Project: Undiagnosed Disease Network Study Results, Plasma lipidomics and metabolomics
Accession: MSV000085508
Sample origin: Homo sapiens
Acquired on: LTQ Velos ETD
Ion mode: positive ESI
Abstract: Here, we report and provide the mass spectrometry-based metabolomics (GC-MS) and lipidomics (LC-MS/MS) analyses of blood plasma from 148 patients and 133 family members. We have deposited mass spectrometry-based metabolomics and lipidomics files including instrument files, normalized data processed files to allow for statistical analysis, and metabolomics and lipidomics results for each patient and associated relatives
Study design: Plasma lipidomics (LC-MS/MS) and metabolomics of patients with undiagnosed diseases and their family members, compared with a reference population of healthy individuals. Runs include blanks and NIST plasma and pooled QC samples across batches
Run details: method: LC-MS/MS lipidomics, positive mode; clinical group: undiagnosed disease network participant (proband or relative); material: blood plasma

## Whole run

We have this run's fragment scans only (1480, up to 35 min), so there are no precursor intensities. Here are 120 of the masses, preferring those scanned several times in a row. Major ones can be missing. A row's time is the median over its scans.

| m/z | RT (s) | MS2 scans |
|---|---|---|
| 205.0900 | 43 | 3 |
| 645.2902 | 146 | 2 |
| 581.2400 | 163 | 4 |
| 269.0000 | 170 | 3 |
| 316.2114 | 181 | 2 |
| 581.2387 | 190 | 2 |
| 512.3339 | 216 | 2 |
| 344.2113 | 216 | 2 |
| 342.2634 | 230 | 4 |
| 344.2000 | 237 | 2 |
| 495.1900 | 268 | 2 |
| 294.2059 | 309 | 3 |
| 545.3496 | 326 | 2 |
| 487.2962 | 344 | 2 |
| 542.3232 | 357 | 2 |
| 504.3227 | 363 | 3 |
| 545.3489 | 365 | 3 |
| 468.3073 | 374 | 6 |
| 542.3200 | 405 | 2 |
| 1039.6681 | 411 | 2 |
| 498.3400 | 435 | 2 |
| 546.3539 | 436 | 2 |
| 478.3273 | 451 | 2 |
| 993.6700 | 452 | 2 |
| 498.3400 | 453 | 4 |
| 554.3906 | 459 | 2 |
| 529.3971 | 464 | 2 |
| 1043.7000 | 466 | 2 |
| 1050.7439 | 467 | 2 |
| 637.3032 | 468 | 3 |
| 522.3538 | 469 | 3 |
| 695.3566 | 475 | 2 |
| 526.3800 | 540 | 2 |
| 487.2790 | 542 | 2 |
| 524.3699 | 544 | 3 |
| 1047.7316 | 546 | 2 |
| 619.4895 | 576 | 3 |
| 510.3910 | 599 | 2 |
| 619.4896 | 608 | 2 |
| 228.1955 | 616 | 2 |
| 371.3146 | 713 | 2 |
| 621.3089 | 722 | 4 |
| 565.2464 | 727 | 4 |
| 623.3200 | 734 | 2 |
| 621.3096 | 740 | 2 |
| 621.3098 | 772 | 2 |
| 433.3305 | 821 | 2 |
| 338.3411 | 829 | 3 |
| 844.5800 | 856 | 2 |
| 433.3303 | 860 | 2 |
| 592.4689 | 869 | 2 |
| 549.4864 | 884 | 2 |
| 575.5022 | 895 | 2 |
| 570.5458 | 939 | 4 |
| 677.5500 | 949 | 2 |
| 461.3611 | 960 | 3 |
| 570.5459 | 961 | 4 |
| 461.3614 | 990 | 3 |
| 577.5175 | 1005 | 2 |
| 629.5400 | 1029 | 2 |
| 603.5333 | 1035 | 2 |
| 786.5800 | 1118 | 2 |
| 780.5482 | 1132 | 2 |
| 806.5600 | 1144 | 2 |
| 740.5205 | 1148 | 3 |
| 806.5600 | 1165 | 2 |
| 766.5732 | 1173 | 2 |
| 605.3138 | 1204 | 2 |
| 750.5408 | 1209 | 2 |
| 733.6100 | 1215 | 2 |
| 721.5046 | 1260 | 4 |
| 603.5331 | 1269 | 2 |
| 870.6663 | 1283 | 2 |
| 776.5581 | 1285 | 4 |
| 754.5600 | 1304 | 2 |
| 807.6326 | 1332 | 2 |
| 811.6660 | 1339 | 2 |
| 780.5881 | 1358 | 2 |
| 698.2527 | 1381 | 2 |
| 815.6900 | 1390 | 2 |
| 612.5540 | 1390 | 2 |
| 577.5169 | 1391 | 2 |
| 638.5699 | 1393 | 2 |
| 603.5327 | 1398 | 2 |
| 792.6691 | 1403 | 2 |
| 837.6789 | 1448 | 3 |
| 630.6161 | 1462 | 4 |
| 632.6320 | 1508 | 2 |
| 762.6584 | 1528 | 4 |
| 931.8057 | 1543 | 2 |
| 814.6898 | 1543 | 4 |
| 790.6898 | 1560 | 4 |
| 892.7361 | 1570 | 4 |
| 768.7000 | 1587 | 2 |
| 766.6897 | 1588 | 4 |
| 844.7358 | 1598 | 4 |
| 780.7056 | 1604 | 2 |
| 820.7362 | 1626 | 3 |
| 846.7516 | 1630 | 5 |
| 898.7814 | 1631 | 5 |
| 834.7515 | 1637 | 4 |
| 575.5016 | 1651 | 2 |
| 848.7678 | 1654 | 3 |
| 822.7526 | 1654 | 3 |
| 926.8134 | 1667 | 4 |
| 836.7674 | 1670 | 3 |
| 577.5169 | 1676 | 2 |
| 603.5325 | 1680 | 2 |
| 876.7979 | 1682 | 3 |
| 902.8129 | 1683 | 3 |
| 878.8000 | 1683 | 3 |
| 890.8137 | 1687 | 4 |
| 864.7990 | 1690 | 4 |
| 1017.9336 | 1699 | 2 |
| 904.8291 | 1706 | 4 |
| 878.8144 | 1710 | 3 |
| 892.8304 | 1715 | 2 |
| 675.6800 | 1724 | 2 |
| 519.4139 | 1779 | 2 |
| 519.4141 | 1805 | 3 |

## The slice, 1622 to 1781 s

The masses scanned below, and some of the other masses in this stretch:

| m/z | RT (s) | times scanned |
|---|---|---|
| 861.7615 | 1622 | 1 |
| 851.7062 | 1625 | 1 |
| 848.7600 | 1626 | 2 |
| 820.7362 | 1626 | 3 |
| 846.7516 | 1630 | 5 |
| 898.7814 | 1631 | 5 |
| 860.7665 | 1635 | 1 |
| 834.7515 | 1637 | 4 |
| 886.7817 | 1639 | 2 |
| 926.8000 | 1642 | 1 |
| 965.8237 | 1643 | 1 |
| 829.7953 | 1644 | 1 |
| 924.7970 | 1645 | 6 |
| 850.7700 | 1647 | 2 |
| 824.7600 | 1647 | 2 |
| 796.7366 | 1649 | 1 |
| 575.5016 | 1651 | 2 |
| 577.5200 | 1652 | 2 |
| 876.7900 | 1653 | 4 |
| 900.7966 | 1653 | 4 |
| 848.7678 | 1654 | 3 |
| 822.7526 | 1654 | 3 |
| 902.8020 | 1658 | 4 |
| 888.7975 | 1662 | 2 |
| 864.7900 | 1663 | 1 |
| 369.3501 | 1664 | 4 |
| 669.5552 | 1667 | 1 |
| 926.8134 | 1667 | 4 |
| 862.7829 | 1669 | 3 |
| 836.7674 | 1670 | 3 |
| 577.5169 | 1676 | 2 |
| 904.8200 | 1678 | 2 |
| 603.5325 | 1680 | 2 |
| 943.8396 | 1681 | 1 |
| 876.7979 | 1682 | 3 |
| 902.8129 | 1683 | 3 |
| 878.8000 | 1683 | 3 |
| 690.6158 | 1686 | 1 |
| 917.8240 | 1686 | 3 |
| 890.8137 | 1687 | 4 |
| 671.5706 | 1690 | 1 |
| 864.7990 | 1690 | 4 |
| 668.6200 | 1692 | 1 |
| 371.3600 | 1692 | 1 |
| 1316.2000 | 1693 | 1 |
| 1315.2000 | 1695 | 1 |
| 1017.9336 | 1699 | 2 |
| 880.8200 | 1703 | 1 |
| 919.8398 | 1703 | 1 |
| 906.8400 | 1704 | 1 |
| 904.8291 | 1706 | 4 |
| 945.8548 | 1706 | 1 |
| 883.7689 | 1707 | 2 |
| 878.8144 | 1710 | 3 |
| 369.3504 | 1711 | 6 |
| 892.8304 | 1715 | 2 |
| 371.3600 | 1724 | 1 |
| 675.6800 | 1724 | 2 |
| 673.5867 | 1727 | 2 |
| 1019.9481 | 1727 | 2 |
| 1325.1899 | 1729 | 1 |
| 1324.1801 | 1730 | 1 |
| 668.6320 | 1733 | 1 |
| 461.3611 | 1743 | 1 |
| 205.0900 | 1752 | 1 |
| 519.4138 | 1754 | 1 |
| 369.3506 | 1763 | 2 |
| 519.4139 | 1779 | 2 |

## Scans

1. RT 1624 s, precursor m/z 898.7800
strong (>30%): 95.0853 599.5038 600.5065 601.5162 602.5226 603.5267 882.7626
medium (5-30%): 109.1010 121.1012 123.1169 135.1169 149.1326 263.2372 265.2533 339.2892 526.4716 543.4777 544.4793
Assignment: [M+NH4]+ of TG 54:5, C57H100O6 (rule-based lipid annotation).
Annotated peaks: 95.0853: C7H11+ | 109.1010: C8H13+ | 121.1012: C9H13+ | 123.1169: C9H15+ | 135.1169: C10H15+ | 149.1326: C11H17+ | 263.2372: C18H31O+ | 265.2533: C18H33O+ | 339.2892: C21H39O3+ | 543.4777: C36H63O3+ | 599.5038: C39H67O4+

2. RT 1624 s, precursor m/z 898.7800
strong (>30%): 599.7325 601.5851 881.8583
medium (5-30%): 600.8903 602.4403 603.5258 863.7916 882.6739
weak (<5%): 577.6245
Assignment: The ion is C57H104NO6+. A better scan would help confirm this.

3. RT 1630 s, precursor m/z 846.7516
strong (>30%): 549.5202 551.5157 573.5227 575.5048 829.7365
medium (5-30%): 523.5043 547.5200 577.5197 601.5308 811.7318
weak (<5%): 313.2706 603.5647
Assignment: Ion formula probably C53H100NO6+.

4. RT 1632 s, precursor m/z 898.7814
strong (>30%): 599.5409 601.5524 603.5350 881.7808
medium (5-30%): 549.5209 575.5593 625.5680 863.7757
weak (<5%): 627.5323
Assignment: Ion formula probably C57H104NO6+. A better scan would help confirm this.
Annotated peaks: 599.5409: C40H71O3+ | 603.5350: C39H71O4+ | 627.5323: C41H71O4+ | 863.7757: C57H101NO4+• | 881.7808: C57H103NO5+•

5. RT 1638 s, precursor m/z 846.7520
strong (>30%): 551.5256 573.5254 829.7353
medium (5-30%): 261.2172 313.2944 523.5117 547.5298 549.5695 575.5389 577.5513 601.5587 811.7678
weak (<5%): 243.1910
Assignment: Ion formula probably C53H100NO6+. Likely class: Glycerolipids. A better scan would help confirm this.
Annotated peaks: 523.5117: C37H65N+• | 573.5254: C38H69O3+ | 575.5389: C38H71O3+

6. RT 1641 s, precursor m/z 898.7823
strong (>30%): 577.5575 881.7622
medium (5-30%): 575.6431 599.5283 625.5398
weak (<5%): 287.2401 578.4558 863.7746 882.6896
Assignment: Ion formula probably C57H104NO6+.
Annotated peaks: 599.5283: C39H69NO3+• | 625.5398: C38H73O6+ | 881.7622: C57H101O6+ (NH3 lost)

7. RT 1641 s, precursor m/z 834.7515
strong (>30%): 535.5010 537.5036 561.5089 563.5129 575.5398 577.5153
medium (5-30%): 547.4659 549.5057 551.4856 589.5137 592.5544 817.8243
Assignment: The ion is C52H100NO6+. A better scan would help confirm this.

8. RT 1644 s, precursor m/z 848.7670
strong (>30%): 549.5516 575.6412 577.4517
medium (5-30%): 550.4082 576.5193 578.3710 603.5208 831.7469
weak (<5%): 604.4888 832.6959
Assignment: Ion formula probably C53H102NO6+.

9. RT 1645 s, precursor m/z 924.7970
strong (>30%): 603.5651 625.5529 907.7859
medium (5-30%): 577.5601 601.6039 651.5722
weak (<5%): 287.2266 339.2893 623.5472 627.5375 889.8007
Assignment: The ion is C59H106NO6+. A better scan would help confirm this.

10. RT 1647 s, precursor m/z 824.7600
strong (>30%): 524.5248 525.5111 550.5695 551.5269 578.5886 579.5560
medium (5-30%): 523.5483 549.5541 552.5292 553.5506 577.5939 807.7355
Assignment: Ion formula probably C51H100NO6+. What was isolated is the M+2 isotope of that ion.

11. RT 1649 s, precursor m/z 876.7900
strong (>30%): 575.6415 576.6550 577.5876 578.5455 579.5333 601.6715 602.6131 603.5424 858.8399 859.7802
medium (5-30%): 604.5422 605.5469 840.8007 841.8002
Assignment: Ion formula probably C55H104NO6+. What was isolated is the M+2 isotope of that ion.

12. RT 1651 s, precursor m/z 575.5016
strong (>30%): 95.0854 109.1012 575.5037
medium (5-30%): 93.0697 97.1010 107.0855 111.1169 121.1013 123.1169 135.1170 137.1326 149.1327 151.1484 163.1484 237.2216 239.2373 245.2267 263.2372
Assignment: The ion is C37H67O4+.
Annotated peaks: 93.0697: C7H9+ | 95.0854: C7H11+ | 97.1010: C7H13+ | 107.0855: C8H11+ | 109.1012: C8H13+ | 111.1169: C8H15+ | 121.1013: C9H13+ | 123.1169: C9H15+ | 135.1170: C10H15+ | 137.1326: C10H17+ | 149.1327: C11H17+ | 151.1484: C11H19+ | 163.1484: C12H19+ | 237.2216: C16H29O+ | 239.2373: C16H31O+ | 245.2267: C18H29+ | 263.2372: C18H31O+ | 575.5037: C37H67O4+ (precursor)

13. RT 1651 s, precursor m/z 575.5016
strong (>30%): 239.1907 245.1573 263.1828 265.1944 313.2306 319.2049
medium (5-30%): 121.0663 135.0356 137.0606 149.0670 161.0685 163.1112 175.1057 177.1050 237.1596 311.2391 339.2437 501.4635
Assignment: The ion is C37H67O4+. A better scan would help confirm this. Some main peaks are unassigned, so the spectrum may be mixed.

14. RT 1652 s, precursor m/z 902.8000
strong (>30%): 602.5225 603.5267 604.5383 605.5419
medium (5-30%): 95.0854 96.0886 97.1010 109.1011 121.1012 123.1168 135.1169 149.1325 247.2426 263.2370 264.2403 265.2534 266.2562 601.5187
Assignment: By mass alone: 149.1325 C11H17+, 135.1169 C10H15+, 123.1168 C9H15+, 121.1012 C9H13+, 109.1011 C8H13+, 97.1010 C7H13+, 95.0854 C7H11+. No formula scored well. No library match.

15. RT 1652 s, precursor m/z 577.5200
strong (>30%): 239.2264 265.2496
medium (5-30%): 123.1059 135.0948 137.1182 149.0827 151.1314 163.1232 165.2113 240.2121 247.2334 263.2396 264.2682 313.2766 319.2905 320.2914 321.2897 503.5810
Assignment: Ion formula probably C37H69O4+. A better scan would help confirm this. Some main peaks are unassigned, so the spectrum may be mixed.

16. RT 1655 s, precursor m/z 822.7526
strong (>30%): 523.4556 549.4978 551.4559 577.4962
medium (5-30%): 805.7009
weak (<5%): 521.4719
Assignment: Ion formula probably C51H100NO6+.

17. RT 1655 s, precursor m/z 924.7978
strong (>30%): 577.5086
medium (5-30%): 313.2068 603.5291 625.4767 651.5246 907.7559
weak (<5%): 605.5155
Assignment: Ion formula probably C59H106NO6+. Likely class: Glycerolipids.
Annotated peaks: 577.5086: C36H67NO4+• | 651.5246: C42H69NO4+•

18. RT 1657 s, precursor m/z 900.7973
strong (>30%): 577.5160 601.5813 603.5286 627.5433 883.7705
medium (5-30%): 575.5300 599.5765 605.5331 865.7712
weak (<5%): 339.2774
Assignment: The ion is C57H106NO6+.

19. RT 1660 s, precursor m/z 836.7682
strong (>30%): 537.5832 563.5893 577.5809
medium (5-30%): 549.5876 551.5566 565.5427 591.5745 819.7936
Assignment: Ion formula probably C52H102NO6+. A better scan would help confirm this.

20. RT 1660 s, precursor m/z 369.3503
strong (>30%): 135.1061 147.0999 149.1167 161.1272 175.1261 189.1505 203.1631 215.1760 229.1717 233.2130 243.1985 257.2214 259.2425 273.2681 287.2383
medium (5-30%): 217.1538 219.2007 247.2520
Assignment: The ion is C27H45+. A better scan would help confirm this. Some main peaks are unassigned, so the spectrum may be mixed.

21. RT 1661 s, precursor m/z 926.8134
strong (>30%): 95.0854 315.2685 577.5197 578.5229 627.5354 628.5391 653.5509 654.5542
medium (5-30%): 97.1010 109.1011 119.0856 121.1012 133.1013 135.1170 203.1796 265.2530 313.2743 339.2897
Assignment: Level 3: TG 56:5 | C59H104O6 | [M+NH4]+.
Annotated peaks: 95.0854: C7H11+ | 97.1010: C7H13+ | 109.1011: C8H13+ | 119.0856: C9H11+ | 121.1012: C9H13+ | 133.1013: C10H13+ | 135.1170: C10H15+ | 203.1796: C15H23+ | 265.2530: C18H33O+ | 313.2743: C19H37O3+ | 315.2685: C22H35O+ | 339.2897: C21H39O3+ | 577.5197: C37H69O4+ | 627.5354: C41H71O4+ | 653.5509: C43H73O4+

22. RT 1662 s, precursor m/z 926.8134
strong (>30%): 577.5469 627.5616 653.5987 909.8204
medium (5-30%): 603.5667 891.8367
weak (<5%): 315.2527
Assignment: Ion formula probably C59H108NO6+. A better scan would help confirm this.

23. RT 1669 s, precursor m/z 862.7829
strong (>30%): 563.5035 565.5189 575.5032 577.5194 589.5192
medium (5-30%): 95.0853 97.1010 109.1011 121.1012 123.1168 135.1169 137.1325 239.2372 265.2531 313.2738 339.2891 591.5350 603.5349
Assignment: triacylglycerol; TG 51:2; C54H100O6; [M+NH4]+.
Annotated peaks: 95.0853: C7H11+ | 97.1010: C7H13+ | 109.1011: C8H13+ | 121.1012: C9H13+ | 123.1168: C9H15+ | 135.1169: C10H15+ | 137.1325: C10H17+ | 239.2372: C16H31O+ | 265.2531: C18H33O+ | 313.2738: C19H37O3+ | 339.2891: C21H39O3+ | 563.5035: C36H67O4+ | 565.5189: C36H69O4+ | 575.5032: C37H67O4+ | 577.5194: C37H69O4+ | 589.5192: C38H69O4+ | 591.5350: C38H71O4+ | 603.5349: C39H71O4+

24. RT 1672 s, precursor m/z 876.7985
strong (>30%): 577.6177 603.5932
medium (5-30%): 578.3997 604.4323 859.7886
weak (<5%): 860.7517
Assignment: Ion formula probably C55H106NO6+. A better scan would help confirm this.

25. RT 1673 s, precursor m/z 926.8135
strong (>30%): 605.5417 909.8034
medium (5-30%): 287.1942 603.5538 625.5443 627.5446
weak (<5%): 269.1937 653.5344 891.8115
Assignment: The ion is C59H108NO6+. A better scan would help confirm this.

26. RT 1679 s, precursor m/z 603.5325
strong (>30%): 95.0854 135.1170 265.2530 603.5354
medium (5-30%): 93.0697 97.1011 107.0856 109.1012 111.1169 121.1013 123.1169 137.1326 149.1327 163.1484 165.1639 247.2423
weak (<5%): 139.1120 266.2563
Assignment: The ion is C39H71O4+. Likely class: Glycerolipids.
Annotated peaks: 93.0697: C7H9+ | 95.0854: C7H11+ | 97.1011: C7H13+ | 107.0856: C8H11+ | 109.1012: C8H13+ | 111.1169: C8H15+ | 121.1013: C9H13+ | 123.1169: C9H15+ | 135.1170: C10H15+ | 137.1326: C10H17+ | 139.1120: C9H15O+ | 149.1327: C11H17+ | 163.1484: C12H19+ | 165.1639: C12H21+ | 247.2423: C18H31+ | 265.2530: C18H33O+ | 603.5354: C39H71O4+ (precursor)

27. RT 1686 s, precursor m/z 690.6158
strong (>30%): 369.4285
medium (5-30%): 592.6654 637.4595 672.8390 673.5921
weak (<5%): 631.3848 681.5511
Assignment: Ion formula probably C47H80NO2+. Some main peaks are unassigned, so the spectrum may be mixed.

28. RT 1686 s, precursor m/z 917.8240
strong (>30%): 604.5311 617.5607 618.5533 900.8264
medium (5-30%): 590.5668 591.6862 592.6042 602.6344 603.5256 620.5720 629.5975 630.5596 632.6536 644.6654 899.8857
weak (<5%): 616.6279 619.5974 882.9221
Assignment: Ion formula probably C57H109N2O6+.
Candidates for C57H105NO6 [M+NH4]+, with the chance of each: [3-amino-2,3-di(octadec-9-enoyloxy)propyl] octadec-9-enoate, CCCCCCCCC=CCCCCCCCC(=O)OCC(OC(=O)CCCCCCCC=CCCCCCCCC)C(N)OC(=O)CCCCCCCC=CCCCCCCCC (0.16) | something else (0.84)
Annotated peaks: 592.6042: C39H78NO2+ | 604.5311: C38H70NO4+ | 617.5607: C39H73N2O3+ | 629.5975: C41H77N2O2+ | 630.5596: C41H74O4+• | 900.8264: C57H108N2O5+•

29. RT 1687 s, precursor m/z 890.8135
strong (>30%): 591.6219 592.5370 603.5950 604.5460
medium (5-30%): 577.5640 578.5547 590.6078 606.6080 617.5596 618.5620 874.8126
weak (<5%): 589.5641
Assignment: Ion formula probably C56H108NO6+.

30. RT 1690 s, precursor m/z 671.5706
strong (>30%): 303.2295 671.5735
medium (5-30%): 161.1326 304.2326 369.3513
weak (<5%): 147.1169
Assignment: C45H76O2, [M+Na]+: CE 18:2 or an isomer (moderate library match). Compound class: cholesteryl ester.
Annotated peaks: 161.1326: C12H17+ | 303.2295: C18H32NaO2+ | 369.3513: C27H45+ | 671.5735: C45H76NaO2+ (precursor)

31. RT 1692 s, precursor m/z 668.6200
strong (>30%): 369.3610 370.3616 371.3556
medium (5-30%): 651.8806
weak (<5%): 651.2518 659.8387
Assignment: Ion formula probably C41H82NO5+. A better scan would help confirm this.

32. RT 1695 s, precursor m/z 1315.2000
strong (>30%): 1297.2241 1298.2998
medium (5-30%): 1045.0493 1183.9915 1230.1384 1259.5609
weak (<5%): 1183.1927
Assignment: The ion is C90H156NO4+. This ion alone may not settle the call.

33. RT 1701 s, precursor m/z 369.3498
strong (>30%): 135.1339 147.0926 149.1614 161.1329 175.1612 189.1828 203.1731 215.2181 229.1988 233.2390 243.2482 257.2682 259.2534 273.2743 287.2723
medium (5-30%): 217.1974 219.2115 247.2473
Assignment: Ion formula probably C27H45+. A better scan would help confirm this. Some main peaks are unassigned, so the spectrum may be mixed.

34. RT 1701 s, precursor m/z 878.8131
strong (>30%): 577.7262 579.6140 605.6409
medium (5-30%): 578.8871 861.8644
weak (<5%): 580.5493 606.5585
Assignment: Ion formula probably C55H108NO6+.

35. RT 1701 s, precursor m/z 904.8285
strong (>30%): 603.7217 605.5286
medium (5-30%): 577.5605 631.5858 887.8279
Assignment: Ion formula probably C57H110NO6+. Some main peaks are unassigned, so the spectrum may be mixed.

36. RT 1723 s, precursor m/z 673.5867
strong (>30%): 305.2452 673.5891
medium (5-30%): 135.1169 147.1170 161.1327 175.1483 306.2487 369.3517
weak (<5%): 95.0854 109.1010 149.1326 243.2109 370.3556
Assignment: Likely formula C45H78O2 ([M+Na]+, ion C45H78NaO2+). Likely class: Steroids and steroid derivatives.
Annotated peaks: 135.1169: C10H15+ | 147.1170: C11H15+ | 149.1326: C11H17+ | 161.1327: C12H17+ | 175.1483: C13H19+ | 305.2452: C18H34NaO2+ | 369.3517: C27H45+ | 673.5891: C45H78NaO2+ (precursor)

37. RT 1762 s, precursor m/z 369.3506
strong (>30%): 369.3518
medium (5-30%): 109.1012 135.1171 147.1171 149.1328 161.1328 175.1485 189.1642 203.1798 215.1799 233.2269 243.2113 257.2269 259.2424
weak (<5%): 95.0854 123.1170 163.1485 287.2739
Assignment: The ion is C27H45+. Likely class: Steroids and steroid derivatives.
Annotated peaks: 95.0854: C7H11+ | 109.1012: C8H13+ | 123.1170: C9H15+ | 135.1171: C10H15+ | 147.1171: C11H15+ | 149.1328: C11H17+ | 161.1328: C12H17+ | 163.1485: C12H19+ | 175.1485: C13H19+ | 189.1642: C14H21+ | 203.1798: C15H23+ | 215.1799: C16H23+ | 233.2269: C17H29+ | 243.2113: C18H27+ | 257.2269: C19H29+ | 259.2424: C19H31+ | 287.2739: C21H35+ (C6H10 lost) | 369.3518: C27H45+ (precursor)

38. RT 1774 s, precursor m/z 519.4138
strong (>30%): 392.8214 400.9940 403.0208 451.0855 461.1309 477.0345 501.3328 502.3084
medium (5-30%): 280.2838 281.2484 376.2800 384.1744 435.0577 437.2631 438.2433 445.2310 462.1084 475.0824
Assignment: Ion formula probably C31H55N2O4+. This ion alone may not settle the call. Some main peaks are unassigned, so the spectrum may be mixed.

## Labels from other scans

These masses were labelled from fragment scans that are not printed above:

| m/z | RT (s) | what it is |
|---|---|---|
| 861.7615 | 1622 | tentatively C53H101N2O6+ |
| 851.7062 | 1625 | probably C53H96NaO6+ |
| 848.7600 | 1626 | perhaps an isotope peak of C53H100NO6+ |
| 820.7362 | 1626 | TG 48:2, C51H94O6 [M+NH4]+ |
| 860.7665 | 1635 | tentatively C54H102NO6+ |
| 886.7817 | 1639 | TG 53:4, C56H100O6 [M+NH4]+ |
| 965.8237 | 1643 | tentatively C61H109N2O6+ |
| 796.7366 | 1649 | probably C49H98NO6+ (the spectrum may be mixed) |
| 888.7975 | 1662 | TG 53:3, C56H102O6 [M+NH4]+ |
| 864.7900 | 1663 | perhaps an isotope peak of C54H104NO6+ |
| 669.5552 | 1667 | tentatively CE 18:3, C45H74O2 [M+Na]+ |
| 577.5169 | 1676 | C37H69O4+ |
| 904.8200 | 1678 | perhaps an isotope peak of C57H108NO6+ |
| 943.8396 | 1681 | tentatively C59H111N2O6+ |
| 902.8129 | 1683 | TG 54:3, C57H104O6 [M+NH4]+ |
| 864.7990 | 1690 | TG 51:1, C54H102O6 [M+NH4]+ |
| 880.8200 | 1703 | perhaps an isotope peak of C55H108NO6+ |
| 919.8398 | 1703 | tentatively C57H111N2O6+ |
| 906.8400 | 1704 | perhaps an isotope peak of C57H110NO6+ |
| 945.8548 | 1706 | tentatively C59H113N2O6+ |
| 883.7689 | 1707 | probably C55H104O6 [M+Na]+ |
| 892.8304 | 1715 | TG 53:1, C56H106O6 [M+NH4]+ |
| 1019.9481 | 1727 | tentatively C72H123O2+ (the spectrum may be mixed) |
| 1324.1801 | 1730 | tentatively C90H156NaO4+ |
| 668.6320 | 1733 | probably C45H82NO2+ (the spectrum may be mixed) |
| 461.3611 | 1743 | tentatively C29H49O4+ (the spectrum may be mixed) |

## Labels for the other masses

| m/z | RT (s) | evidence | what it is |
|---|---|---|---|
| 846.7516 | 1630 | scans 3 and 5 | tentatively C53H100NO6+ |
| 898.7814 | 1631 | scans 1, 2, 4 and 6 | TG 54:5, C57H100O6 [M+NH4]+ |
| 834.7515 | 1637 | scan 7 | probably C52H100NO6+ |
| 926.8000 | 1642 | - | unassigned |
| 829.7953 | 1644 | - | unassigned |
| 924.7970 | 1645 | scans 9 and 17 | probably C59H106NO6+ |
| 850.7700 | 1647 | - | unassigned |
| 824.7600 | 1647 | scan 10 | perhaps an isotope peak of C51H100NO6+ |
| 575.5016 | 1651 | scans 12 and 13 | C37H67O4+ |
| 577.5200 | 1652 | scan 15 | tentatively C37H69O4+ (the spectrum may be mixed) |
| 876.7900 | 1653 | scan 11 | perhaps an isotope peak of C55H104NO6+ |
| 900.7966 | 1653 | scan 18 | probably C57H106NO6+ |
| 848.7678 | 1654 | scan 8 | tentatively C53H102NO6+ |
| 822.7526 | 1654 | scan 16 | tentatively C51H100NO6+ |
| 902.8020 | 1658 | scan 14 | unassigned |
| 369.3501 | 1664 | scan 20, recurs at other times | probably C27H45+ (the spectrum may be mixed) (perhaps background, or a peak's tail) |
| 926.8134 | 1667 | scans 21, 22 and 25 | TG 56:5, C59H104O6 [M+NH4]+ |
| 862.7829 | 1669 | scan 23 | TG 51:2, C54H100O6 [M+NH4]+ |
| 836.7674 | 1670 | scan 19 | tentatively C52H102NO6+ |
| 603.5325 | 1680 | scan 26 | C39H71O4+ |
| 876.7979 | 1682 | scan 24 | tentatively C55H106NO6+ |
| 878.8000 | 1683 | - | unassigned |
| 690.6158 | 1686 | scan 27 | tentatively C47H80NO2+ (the spectrum may be mixed) |
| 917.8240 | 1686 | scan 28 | tentatively C57H109N2O6+ |
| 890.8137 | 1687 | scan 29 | tentatively C56H108NO6+ |
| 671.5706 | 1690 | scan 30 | tentatively CE 18:2 or an isomer, C45H76O2 [M+Na]+ |
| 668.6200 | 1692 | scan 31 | tentatively C41H82NO5+ |
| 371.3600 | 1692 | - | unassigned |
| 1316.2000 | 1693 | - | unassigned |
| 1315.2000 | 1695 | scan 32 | probably C90H156NO4+ |
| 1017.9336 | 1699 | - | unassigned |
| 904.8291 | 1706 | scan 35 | tentatively C57H110NO6+ (the spectrum may be mixed) |
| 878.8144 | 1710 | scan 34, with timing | probably [M+NH4]+ of the molecule that gives 883.7689 (C55H104O6) |
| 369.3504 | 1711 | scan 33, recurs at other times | tentatively C27H45+ (the spectrum may be mixed) (perhaps background, or a peak's tail) |
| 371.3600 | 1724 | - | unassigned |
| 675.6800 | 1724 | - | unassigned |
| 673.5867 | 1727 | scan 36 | probably C45H78O2 [M+Na]+ |
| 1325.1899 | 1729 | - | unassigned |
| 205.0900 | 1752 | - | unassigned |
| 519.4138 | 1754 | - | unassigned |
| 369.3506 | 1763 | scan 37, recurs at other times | C27H45+ (perhaps background, or a peak's tail) |
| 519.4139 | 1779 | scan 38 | tentatively C31H55N2O4+ (the spectrum may be mixed) |

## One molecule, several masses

- At 1707 s, 2 masses probably come from one molecule, C55H104O6: 883.7689 [M+Na]+ and 878.8144 [M+NH4]+.